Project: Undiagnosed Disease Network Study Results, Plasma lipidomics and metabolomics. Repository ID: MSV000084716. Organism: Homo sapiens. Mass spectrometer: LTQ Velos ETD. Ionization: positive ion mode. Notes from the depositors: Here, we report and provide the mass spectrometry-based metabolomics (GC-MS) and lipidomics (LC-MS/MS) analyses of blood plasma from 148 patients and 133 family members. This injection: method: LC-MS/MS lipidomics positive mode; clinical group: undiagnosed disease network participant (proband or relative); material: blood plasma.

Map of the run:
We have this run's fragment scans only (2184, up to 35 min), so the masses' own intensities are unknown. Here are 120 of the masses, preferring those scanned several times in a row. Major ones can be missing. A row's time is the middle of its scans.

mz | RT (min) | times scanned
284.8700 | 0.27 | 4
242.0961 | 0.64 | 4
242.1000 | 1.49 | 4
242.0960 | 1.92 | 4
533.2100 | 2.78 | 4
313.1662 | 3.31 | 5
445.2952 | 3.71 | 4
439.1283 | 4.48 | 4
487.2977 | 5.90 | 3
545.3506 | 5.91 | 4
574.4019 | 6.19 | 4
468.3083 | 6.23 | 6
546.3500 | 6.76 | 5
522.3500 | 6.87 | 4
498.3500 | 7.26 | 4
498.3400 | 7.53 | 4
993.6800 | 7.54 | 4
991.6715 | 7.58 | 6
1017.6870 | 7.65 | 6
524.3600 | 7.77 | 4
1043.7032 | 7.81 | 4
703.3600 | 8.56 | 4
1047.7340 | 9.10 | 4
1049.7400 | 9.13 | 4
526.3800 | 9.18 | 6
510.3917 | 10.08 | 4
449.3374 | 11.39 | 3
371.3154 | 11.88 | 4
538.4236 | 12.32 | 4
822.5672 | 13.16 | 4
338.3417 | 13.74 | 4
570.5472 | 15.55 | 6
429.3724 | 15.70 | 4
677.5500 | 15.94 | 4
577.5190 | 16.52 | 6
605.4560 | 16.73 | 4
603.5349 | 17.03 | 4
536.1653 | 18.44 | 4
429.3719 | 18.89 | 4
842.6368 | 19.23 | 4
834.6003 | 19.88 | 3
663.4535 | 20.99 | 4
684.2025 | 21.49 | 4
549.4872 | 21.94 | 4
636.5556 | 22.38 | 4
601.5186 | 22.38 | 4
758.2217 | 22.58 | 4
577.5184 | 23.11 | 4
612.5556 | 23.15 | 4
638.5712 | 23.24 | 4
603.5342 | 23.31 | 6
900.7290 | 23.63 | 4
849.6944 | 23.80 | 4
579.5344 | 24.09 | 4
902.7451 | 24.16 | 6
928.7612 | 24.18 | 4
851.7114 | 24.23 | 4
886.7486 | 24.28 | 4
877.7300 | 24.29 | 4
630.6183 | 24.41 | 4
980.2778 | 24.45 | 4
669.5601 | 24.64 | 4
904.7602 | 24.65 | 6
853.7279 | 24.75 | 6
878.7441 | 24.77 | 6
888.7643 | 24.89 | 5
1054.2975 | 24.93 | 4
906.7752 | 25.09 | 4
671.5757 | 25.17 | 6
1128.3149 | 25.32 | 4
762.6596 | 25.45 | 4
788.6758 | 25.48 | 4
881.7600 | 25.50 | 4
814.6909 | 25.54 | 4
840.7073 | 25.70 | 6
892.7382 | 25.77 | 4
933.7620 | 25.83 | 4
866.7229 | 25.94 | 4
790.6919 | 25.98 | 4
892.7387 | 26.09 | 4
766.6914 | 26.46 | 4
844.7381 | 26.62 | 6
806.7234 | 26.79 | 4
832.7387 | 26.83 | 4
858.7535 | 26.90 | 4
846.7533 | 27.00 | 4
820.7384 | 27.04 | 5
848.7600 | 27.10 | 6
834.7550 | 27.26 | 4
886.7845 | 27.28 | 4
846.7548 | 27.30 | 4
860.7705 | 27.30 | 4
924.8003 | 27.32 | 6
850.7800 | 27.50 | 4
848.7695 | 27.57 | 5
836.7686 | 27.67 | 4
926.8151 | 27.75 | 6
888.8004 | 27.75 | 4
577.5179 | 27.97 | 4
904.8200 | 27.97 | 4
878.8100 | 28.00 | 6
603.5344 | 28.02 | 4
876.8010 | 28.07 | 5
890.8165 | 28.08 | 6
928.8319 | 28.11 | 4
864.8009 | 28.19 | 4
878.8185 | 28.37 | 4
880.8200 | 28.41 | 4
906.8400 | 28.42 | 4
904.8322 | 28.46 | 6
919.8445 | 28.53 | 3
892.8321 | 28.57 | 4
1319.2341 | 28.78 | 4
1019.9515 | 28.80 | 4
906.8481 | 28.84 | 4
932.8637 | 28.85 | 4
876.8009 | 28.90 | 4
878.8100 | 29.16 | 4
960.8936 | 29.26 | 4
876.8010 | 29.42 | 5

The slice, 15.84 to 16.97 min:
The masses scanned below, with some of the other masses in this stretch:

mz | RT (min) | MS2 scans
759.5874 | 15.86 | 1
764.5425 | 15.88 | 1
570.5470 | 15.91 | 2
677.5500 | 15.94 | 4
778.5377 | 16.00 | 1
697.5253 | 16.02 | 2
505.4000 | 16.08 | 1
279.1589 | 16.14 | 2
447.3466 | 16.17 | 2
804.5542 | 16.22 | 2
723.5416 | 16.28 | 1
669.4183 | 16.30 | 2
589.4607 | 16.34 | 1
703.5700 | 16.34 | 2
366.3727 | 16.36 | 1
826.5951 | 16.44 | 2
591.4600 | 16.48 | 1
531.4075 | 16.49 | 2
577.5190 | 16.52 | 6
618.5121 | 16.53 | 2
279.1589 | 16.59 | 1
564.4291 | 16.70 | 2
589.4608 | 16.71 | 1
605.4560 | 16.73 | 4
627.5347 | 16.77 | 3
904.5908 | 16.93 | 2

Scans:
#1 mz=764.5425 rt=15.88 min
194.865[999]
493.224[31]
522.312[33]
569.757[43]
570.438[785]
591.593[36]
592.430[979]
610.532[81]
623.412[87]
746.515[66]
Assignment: Best ion formula, uncertain: C40H79NO10P+. This scan alone may not settle the call.

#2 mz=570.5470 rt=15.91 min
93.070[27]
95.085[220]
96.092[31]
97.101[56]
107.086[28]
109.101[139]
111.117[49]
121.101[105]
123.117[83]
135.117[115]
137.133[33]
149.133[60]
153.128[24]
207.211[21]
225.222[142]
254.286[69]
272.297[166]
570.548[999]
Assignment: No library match. No formula scored well. Low-mass fragments fit 153.128 C10H17O+, 149.133 C11H17+, 137.133 C10H17+, 135.117 C10H15+, 123.117 C9H15+, 121.101 C9H13+, 111.117 C8H15+, 109.101 C8H13+, 107.086 C8H11+, 97.101 C7H13+, 95.085 C7H11+, 93.070 C7H9+.

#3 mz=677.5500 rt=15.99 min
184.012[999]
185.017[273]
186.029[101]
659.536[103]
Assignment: Best ion formula, uncertain: C37H76N2O6P+. What was isolated is the M+2 isotope of that ion.

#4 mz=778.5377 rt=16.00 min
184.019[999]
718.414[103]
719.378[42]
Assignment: Best ion formula, uncertain: C44H77NO8P+. This scan alone may not settle the call. Some main peaks are unassigned, so the spectrum may be mixed.

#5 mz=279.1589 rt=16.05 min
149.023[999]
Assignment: C16H23O4+; most likely C16H22O4 as [M+H]+. No structure assigned. Confidence 0.82. Likely class: Benzene and substituted derivatives. This scan alone may not settle the call.
Peak assignments:
- 149.023 = C8H5O3+
Structure candidates for C16H22O4 [M+H]+, most likely first:
- 0.27 Diisobutyl phthalate, CC(C)COC(=O)c1ccccc1C(=O)OCC(C)C
- 0.06 Dibutyl phthalate, CCCCOC(=O)c1ccccc1C(=O)OCCCC
- 0.05 Octyl hydrogen phthalate, CCCCCCCCOC(=O)c1ccccc1C(=O)O
- 0.62 other

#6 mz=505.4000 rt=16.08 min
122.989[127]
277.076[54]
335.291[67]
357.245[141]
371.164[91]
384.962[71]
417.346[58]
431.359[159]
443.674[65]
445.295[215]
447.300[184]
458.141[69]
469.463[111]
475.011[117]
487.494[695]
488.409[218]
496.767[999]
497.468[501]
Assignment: Best ion formula, uncertain: C30H53N2O4+. This scan alone may not settle the call. Some main peaks are unassigned, so the spectrum may be mixed.

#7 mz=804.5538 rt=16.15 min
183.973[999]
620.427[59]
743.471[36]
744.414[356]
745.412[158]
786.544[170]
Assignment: Best ion formula, uncertain: C46H79NO8P+. This scan alone may not settle the call. Some main peaks are unassigned, so the spectrum may be mixed.

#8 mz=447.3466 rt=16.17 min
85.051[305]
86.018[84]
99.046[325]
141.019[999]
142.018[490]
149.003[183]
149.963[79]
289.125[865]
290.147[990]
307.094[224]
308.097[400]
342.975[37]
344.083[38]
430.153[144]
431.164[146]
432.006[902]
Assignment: Best ion formula, uncertain: C28H47O4+. Some main peaks are unassigned, so the spectrum may be mixed.

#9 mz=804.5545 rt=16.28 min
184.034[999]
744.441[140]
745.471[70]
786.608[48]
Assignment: Composition C46H79NO8P+; not identified further. This scan alone may not settle the call.

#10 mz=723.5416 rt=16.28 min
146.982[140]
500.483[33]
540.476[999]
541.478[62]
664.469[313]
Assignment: A weak lead: SM 34:2;O2, C39H77N2O6P, [M+Na]+. Confidence 0.54.
Peak assignments:
- 664.469 = C36H68NNaO6P+ loss of C3H9N
- 146.982 = C2H5NaO4P+

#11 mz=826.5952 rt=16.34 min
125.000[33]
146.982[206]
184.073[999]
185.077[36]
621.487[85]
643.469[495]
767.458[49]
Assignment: Probably PC 38:4;O, C46H84NO9P, as [M+H]+. Confidence 0.77.
Peak assignments:
- 643.469 = C36H68O7P+
- 621.487 = C34H70O7P+
- 184.073 = C5H15NO4P+

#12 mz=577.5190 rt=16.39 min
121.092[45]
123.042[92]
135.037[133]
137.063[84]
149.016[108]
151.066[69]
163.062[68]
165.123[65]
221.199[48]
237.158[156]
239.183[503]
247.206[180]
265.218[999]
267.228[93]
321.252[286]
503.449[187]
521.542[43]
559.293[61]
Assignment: Best ion formula, uncertain: C37H69O4+. This scan alone may not settle the call.

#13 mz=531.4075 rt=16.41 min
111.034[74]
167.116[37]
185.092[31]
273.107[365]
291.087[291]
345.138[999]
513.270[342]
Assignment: Best ion formula, uncertain: C30H59O5S+. This scan alone may not settle the call. Some main peaks are unassigned, so the spectrum may be mixed.

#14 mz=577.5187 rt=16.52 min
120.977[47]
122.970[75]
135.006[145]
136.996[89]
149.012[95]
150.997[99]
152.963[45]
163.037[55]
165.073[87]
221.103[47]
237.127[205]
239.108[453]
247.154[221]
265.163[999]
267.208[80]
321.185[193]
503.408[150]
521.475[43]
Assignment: Composition C37H69O4+; not identified further. This scan alone may not settle the call. Some main peaks are unassigned, so the spectrum may be mixed.

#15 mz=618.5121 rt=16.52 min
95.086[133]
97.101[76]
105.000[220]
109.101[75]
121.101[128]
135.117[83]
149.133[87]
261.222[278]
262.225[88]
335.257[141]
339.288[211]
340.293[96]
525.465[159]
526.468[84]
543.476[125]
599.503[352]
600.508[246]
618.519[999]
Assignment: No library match. No formula scored well. Low-mass fragments fit 135.117 C10H15+, 121.101 C9H13+, 109.101 C8H13+, 97.101 C7H13+, 95.086 C7H11+.

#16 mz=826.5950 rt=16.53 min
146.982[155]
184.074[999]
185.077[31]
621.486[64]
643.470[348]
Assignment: Probably PC 38:4;O, C46H84NO9P, as [M+H]+. Confidence 0.76.
Peak assignments:
- 643.470 = C36H68O7P+
- 621.486 = C34H70O7P+
- 184.074 = C5H15NO4P+

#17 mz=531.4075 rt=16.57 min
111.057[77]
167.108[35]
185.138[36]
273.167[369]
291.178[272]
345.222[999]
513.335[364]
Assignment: Best ion formula, uncertain: C30H59O5S+. This scan alone may not settle the call. Some main peaks are unassigned, so the spectrum may be mixed.

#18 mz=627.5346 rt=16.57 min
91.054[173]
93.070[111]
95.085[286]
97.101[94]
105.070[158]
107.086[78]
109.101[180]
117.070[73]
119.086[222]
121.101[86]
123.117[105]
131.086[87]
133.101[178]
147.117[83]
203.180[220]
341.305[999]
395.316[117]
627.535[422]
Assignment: Best ion formula, uncertain: C41H71O4+.
Peak assignments:
- 627.535 = C41H71O4+ (precursor)
- 395.316 = C24H43O4+
- 341.305 = C21H41O3+
- 203.180 = C15H23+
- 147.117 = C11H15+
- 133.101 = C10H13+
- 131.086 = C10H11+
- 123.117 = C9H15+
- 121.101 = C9H13+
- 119.086 = C9H11+
- 117.070 = C9H9+
- 109.101 = C8H13+
- 107.086 = C8H11+
- 105.070 = C8H9+
- 97.101 = C7H13+
- 95.085 = C7H11+
- 93.070 = C7H9+
- 91.054 = C7H7+

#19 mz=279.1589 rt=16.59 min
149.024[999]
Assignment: C16H23O4+; most likely C16H22O4 as [M+H]+. No structure assigned. Confidence 0.76. Likely class: Benzene and substituted derivatives. This scan alone may not settle the call.
Peak assignments:
- 149.024 = C8H5O3+
Structure candidates for C16H22O4 [M+H]+, most likely first:
- 0.25 Dibutyl phthalate, CCCCOC(=O)c1ccccc1C(=O)OCCCC
- 0.05 Diisobutyl phthalate, CC(C)COC(=O)c1ccccc1C(=O)OCC(C)C
- 0.04 Octyl hydrogen phthalate, CCCCCCCCOC(=O)c1ccccc1C(=O)O
- 0.66 other

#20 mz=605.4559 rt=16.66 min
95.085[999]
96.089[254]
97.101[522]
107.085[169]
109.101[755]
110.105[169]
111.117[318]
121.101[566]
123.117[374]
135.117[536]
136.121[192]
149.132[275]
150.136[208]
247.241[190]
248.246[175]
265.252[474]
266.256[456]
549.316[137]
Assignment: Best ion formula, uncertain: C32H65N2O6S+. Another ion of the same compound would help confirm this. Confidence 0.89.
Peak assignments:
- 265.252 = C18H33O+
- 149.132 = C11H17+
- 135.117 = C10H15+
- 123.117 = C9H15+
- 121.101 = C9H13+
- 111.117 = C8H15+
- 109.101 = C8H13+
- 107.085 = C8H11+
- 97.101 = C7H13+
- 95.085 = C7H11+

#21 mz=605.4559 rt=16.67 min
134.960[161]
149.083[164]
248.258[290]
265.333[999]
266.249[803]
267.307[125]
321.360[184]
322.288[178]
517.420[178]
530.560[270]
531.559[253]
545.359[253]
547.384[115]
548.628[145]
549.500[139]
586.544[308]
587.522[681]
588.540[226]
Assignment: Best ion formula, uncertain: C32H65N2O6S+. Another ion of the same compound would help confirm this.

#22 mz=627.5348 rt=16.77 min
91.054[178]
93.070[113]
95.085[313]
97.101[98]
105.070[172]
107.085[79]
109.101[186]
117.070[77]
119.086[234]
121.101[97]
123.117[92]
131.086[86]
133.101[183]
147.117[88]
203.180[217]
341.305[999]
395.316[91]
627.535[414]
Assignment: Best ion formula, uncertain: C41H71O4+.
Peak assignments:
- 627.535 = C41H71O4+ (precursor)
- 395.316 = C24H43O4+
- 341.305 = C21H41O3+
- 203.180 = C15H23+
- 147.117 = C11H15+
- 133.101 = C10H13+
- 131.086 = C10H11+
- 123.117 = C9H15+
- 121.101 = C9H13+
- 119.086 = C9H11+
- 117.070 = C9H9+
- 109.101 = C8H13+
- 107.085 = C8H11+
- 105.070 = C8H9+
- 97.101 = C7H13+
- 95.085 = C7H11+
- 93.070 = C7H9+
- 91.054 = C7H7+

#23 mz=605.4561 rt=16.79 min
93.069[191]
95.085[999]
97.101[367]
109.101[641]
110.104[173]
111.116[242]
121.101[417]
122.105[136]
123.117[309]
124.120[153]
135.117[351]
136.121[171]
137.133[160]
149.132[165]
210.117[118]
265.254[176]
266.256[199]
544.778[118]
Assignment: Best ion formula, uncertain: C32H65N2O6S+. Another ion of the same compound would help confirm this. Confidence 0.88.
Peak assignments:
- 265.254 = C18H33O+
- 210.117 = C8H20NO3S+
- 149.132 = C11H17+
- 137.133 = C10H17+
- 135.117 = C10H15+
- 123.117 = C9H15+
- 121.101 = C9H13+
- 111.116 = C8H15+
- 109.101 = C8H13+
- 97.101 = C7H13+
- 95.085 = C7H11+
- 93.069 = C7H9+

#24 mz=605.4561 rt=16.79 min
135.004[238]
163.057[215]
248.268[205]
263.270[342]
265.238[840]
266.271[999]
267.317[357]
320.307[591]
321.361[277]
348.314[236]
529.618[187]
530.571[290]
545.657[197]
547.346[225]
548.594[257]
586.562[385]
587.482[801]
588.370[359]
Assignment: Best ion formula, uncertain: C32H65N2O6S+. Another ion of the same compound would help confirm this.

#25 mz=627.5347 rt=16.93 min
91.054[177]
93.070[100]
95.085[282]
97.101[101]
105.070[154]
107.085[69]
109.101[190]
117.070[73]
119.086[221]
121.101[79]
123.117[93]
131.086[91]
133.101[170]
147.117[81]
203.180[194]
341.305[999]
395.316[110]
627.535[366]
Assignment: Best ion formula, uncertain: C41H71O4+.
Peak assignments:
- 627.535 = C41H71O4+ (precursor)
- 395.316 = C24H43O4+
- 341.305 = C21H41O3+
- 203.180 = C15H23+
- 147.117 = C11H15+
- 133.101 = C10H13+
- 131.086 = C10H11+
- 123.117 = C9H15+
- 121.101 = C9H13+
- 119.086 = C9H11+
- 117.070 = C9H9+
- 109.101 = C8H13+
- 107.085 = C8H11+
- 105.070 = C8H9+
- 97.101 = C7H13+
- 95.085 = C7H11+
- 93.070 = C7H9+
- 91.054 = C7H7+

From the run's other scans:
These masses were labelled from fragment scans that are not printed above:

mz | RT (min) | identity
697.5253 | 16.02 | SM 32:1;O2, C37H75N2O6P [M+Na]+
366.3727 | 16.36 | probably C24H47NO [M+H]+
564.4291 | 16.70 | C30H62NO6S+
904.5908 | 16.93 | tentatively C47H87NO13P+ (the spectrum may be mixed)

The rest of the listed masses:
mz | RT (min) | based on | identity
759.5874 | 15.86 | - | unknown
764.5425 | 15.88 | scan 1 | tentatively C40H79NO10P+
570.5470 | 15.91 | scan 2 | unknown
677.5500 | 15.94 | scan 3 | perhaps an isotope peak of C37H76N2O6P+
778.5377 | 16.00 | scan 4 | tentatively C44H77NO8P+ (the spectrum may be mixed)
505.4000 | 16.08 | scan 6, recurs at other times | tentatively C30H53N2O4+ (the spectrum may be mixed) (perhaps background, or a peak's tail)
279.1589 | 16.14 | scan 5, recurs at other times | probably C16H22O4 [M+H]+ (perhaps background, or a peak's tail)
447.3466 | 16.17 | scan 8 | tentatively C28H47O4+ (the spectrum may be mixed)
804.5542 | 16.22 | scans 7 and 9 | tentatively C46H79NO8P+ (the spectrum may be mixed)
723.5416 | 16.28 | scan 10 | tentatively SM 34:2;O2, C39H77N2O6P [M+Na]+
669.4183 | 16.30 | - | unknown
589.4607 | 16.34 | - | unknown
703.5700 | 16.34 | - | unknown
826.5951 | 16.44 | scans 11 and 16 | likely PC 38:4;O, C46H84NO9P [M+H]+
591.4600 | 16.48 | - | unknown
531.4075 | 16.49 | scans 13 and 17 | tentatively C30H59O5S+ (the spectrum may be mixed)
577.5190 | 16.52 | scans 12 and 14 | tentatively C37H69O4+
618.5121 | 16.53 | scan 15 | unknown
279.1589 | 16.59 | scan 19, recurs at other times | probably C16H22O4 [M+H]+ (perhaps background, or a peak's tail)
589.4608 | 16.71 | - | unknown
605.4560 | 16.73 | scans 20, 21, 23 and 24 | tentatively C32H65N2O6S+
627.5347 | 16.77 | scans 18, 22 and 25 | tentatively C41H71O4+